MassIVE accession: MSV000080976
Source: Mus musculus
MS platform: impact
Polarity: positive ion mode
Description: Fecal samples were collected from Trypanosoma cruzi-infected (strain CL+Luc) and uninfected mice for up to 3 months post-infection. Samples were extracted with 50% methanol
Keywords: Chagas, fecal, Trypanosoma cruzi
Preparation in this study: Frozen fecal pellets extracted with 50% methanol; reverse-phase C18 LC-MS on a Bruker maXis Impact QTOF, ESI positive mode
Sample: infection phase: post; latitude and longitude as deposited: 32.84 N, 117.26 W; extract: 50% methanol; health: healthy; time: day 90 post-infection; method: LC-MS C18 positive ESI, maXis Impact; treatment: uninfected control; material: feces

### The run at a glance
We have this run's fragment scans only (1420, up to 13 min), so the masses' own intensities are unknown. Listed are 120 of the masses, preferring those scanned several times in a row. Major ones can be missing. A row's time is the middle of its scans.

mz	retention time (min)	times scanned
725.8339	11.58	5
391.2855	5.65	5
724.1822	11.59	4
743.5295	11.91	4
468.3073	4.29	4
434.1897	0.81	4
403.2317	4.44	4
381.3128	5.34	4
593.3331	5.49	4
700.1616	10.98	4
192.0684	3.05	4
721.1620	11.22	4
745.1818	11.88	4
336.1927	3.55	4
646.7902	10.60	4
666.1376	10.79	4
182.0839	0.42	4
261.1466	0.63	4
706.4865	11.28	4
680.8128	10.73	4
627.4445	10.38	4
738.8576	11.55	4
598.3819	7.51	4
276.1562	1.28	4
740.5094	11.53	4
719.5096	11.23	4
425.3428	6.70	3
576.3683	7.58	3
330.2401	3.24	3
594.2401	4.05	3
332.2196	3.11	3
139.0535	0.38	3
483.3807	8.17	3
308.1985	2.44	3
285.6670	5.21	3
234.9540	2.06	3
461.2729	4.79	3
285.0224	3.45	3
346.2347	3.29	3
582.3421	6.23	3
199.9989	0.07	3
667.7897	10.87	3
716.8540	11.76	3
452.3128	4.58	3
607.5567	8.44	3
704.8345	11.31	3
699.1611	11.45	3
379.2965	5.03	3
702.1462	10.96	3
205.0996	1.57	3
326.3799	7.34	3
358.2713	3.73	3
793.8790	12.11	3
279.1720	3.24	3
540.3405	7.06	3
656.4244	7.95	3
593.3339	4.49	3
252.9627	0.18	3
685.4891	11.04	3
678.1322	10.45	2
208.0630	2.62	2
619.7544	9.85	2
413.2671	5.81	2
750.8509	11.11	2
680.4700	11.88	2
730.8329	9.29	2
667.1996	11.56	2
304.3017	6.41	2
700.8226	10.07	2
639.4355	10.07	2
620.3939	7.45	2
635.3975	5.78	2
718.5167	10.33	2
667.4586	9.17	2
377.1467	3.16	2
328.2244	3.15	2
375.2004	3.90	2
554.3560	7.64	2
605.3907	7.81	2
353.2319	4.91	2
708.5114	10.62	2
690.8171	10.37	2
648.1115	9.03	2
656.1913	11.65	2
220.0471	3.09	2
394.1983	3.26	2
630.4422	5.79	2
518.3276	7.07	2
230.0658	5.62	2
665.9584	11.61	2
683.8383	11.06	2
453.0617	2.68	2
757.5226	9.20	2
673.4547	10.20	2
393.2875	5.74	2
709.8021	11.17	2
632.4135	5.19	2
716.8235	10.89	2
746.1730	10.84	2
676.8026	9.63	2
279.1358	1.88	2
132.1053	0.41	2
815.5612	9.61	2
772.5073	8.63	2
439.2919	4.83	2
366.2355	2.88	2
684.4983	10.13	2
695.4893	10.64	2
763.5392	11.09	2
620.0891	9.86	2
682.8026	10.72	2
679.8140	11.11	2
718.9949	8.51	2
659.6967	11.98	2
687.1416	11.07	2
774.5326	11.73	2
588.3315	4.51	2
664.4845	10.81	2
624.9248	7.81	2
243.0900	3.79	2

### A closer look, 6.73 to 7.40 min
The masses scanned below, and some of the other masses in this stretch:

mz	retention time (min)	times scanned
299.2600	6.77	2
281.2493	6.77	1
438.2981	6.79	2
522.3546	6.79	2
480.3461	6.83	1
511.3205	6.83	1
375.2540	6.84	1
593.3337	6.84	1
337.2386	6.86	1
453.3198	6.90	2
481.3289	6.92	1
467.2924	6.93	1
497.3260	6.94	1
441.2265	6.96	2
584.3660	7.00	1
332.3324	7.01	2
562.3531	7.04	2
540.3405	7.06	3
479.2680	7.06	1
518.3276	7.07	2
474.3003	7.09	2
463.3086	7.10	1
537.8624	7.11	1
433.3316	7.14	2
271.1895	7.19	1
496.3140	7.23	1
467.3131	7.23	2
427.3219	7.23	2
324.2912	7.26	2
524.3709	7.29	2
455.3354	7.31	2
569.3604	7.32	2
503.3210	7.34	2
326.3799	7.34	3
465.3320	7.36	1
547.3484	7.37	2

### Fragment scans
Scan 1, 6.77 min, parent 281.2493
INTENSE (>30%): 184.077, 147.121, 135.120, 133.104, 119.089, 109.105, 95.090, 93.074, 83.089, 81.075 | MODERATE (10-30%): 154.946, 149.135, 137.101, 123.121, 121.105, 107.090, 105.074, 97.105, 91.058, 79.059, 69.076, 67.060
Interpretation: No confident match or formula.

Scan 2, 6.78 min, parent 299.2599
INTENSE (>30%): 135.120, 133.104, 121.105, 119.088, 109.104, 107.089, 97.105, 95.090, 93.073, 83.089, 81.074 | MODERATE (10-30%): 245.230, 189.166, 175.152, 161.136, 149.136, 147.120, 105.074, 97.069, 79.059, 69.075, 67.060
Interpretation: Composition C18H35O3+; not identified further. A better scan would help confirm this. Some main peaks are unassigned, so the spectrum may be mixed.

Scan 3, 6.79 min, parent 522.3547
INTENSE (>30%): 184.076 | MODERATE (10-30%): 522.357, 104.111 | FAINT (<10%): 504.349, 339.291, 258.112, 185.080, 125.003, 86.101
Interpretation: Losses: H2O (water) to 504.349, C5H14NO4P (phosphocholine) to 339.291. LPC 18:1, C26H52NO7P, [M+H]+ (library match).

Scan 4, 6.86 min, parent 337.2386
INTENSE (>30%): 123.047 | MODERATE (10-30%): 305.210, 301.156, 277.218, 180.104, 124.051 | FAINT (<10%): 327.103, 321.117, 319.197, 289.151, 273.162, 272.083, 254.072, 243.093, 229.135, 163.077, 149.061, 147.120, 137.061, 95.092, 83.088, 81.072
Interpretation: Tentative composition C20H33O4+. Some main peaks are unassigned, so the spectrum may be mixed.

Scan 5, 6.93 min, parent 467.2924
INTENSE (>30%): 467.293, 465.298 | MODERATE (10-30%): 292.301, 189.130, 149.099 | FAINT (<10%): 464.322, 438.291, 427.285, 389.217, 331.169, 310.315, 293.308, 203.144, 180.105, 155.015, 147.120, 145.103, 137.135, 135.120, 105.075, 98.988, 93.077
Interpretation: No annotation.

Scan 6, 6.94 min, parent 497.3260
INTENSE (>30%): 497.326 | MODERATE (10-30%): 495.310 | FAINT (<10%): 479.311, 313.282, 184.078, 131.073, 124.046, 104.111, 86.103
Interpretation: Tentative composition C29H46NaO5+. A better scan would help confirm this.

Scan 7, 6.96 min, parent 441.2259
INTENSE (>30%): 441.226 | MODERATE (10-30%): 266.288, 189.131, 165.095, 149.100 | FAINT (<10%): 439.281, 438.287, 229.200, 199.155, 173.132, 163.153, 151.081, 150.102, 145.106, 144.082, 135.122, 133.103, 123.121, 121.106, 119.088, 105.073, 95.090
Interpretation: Composition C24H34NaO6+; not identified further. A better scan would help confirm this.

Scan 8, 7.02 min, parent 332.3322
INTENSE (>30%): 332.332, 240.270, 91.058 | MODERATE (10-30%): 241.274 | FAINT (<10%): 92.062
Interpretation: Likely Benzyl-dimethyl-tetradecylammonium, CCCCCCCCCCCCCC[N+](C)(C)Cc1ccccc1 or a close isomer (C23H42N, [M]+). A better scan would help confirm this.

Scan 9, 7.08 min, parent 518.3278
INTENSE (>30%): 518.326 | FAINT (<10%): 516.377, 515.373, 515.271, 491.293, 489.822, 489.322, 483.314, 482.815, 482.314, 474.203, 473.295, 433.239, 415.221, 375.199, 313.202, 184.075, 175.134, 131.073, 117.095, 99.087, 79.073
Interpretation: Tentative composition C26H49NO7P+. A better scan would help confirm this.

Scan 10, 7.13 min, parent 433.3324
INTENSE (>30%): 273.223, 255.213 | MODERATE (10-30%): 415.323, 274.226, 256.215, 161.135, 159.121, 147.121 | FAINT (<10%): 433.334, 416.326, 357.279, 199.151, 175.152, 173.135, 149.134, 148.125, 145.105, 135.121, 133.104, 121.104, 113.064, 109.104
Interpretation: Tentative composition C27H45O4+. A better scan would help confirm this.
Structure candidates for C27H44O4 [M+H]+, most likely first:
0.17 CC1COC(C2(O)OC3CC4C5CCC6CC(O)CCC6(C)C5CCC4(C)C3C2C)C1
0.04 CC1COC2(OC3CC4C5CCC6CC(O)CCC6(C)C5CCC4(C)C3C2C)C(O)C1
0.04 Barbourgenin, CC1C2C(CC3C4CCC5CC(O)CCC5(C)C4CCC32C)OC12CCC(CO)CO2
0.75 other

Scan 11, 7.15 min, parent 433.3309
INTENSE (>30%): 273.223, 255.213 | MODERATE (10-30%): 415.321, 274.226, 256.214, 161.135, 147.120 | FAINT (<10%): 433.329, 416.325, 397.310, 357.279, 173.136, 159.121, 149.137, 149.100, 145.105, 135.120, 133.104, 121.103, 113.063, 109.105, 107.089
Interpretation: Tentative composition C27H45O4+. A better scan would help confirm this.
Structure candidates for C27H44O4 [M+H]+, most likely first:
0.17 CC1COC(C2(O)OC3CC4C5CCC6CC(O)CCC6(C)C5CCC4(C)C3C2C)C1
0.04 CC1COC2(OC3CC4C5CCC6CC(O)CCC6(C)C5CCC4(C)C3C2C)C(O)C1
0.04 Barbourgenin, CC1C2C(CC3C4CCC5CC(O)CCC5(C)C4CCC32C)OC12CCC(CO)CO2
0.75 other

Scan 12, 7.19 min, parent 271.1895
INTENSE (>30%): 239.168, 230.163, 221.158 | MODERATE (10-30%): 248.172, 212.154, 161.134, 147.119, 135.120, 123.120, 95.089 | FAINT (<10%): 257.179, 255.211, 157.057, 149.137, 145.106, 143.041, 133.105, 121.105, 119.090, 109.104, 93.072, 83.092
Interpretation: Unknown.

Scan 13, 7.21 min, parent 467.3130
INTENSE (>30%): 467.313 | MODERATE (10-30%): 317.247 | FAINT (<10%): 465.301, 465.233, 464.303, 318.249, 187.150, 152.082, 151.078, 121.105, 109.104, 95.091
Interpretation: Tentative composition C28H44NaO4+. A better scan would help confirm this.

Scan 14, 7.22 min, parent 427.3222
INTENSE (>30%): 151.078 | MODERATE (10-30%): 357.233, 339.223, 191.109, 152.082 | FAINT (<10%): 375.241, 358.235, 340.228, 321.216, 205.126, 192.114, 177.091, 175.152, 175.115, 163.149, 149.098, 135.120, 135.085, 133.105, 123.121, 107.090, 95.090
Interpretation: Fragments: 205.126 C13H17O2+, 191.109 C12H15O2+, 175.115 C12H15O+, 149.098 C10H13O+. Tentative composition C28H43O3+. Some main peaks are unassigned, so the spectrum may be mixed.

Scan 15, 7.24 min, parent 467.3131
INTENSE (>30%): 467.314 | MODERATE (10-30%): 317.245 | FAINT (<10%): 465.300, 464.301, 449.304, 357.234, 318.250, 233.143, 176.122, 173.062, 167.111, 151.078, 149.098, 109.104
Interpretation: Tentative composition C28H44NaO4+. A better scan would help confirm this.

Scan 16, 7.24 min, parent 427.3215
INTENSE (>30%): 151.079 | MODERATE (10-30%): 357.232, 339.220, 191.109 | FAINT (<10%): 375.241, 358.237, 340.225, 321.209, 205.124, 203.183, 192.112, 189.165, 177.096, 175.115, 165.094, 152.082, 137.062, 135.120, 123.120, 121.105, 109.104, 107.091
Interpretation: C28H43O3+; most likely C28H42O3 as [M+H]+. No structure assigned. Some main peaks are unassigned, so the spectrum may be mixed.

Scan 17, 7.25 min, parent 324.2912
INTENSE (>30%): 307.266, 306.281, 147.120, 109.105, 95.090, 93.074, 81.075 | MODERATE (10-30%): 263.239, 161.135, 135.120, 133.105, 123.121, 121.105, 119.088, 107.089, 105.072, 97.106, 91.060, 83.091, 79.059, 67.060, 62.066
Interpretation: Composition C20H38NO2+; not identified further. A better scan would help confirm this. Some main peaks are unassigned, so the spectrum may be mixed.

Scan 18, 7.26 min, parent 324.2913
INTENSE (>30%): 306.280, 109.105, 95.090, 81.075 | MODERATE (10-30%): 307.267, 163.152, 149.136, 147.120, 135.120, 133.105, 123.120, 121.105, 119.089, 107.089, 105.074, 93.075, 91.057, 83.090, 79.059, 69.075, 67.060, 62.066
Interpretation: Composition C20H38NO2+; not identified further. A better scan would help confirm this. Some main peaks are unassigned, so the spectrum may be mixed.

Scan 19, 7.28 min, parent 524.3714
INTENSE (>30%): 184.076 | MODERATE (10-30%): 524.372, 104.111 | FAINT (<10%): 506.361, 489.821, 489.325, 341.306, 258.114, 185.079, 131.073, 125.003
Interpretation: Composition C26H55NO7P+; not identified further. A better scan would help confirm this.

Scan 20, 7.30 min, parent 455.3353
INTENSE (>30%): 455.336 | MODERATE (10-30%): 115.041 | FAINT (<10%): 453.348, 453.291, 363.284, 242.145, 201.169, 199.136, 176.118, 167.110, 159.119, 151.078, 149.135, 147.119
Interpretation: C24H48NaO6+; most likely C24H48O6 as [M+Na]+. No structure assigned. A better scan would help confirm this.

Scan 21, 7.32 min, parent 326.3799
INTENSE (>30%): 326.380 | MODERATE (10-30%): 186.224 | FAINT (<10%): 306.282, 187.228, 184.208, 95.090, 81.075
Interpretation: Peaks explained: 186.224 C12H28N+, 184.208 C12H26N+. [M]+ of C22H48N: Didecyl-dimethylammonium, CCCCCCCCCC[N+](C)(C)CCCCCCCCCC, or an isomer much like it. Class: Organonitrogen compounds.

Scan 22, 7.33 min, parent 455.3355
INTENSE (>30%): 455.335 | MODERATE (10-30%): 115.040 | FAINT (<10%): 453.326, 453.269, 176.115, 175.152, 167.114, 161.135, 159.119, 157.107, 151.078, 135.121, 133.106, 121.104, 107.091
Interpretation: Tentative composition C24H48NaO6+. A better scan would help confirm this.

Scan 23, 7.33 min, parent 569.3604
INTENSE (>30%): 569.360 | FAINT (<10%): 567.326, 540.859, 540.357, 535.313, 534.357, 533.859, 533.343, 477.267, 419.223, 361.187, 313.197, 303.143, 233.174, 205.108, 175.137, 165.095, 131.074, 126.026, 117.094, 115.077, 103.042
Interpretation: Losses from the precursor: 2 H2O to 533.343.

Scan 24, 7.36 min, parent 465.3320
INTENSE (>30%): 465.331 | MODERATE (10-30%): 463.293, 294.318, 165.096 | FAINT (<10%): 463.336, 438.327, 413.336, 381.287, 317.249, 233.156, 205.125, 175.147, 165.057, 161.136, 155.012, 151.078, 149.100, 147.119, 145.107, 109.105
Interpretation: Losses from the precursor: HCN to 438.327.

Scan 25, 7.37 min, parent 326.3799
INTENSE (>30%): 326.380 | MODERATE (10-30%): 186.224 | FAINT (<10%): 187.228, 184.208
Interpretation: [M]+ of C22H48N: Didecyl-dimethylammonium, CCCCCCCCCC[N+](C)(C)CCCCCCCCCC, or an isomer much like it.

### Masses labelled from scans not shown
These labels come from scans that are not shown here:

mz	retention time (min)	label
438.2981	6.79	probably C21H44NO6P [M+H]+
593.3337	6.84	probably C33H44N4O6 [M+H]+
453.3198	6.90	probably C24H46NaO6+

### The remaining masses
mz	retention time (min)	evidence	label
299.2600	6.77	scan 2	probably C18H35O3+ (the spectrum may be mixed)
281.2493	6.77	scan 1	unassigned
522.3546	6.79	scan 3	putatively LPC 18:1, C26H52NO7P [M+H]+
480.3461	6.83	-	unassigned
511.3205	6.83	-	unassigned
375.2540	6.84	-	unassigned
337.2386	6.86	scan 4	tentatively C20H33O4+ (the spectrum may be mixed)
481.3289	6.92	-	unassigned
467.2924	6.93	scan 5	unassigned
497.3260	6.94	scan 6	tentatively C29H46NaO5+
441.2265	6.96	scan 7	probably C24H34NaO6+
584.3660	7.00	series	probably an ethoxylated polymer, in a series 44.026 Da apart in neutral mass
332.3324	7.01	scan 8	likely Benzyl-dimethyl-tetradecylammonium or an isomer, C23H42N [M]+, usually a lab contaminant
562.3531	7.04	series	probably an ethoxylated polymer, in a series 44.026 Da apart in neutral mass
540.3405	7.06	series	probably an ethoxylated polymer, in a series 44.026 Da apart in neutral mass
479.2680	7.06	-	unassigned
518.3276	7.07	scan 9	tentatively C26H49NO7P+, in a PEG-type series, so probably a contaminant
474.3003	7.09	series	probably an ethoxylated polymer, in a series 44.026 Da apart in neutral mass
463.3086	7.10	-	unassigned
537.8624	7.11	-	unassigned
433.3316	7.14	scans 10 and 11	tentatively C27H45O4+
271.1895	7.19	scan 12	unassigned
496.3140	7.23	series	probably an ethoxylated polymer, in a series 44.026 Da apart in neutral mass
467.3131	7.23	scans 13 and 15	tentatively C28H44NaO4+
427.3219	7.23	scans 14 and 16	probably C28H42O3 [M+H]+ (the spectrum may be mixed)
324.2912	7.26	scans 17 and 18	probably C20H38NO2+ (the spectrum may be mixed)
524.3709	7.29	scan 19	probably C26H55NO7P+
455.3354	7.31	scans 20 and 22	probably C24H48O6 [M+Na]+
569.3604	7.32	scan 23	unassigned
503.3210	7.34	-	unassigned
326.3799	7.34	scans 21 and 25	Didecyl-dimethylammonium or an isomer, C22H48N [M]+, usually a lab contaminant
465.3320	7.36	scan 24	unassigned
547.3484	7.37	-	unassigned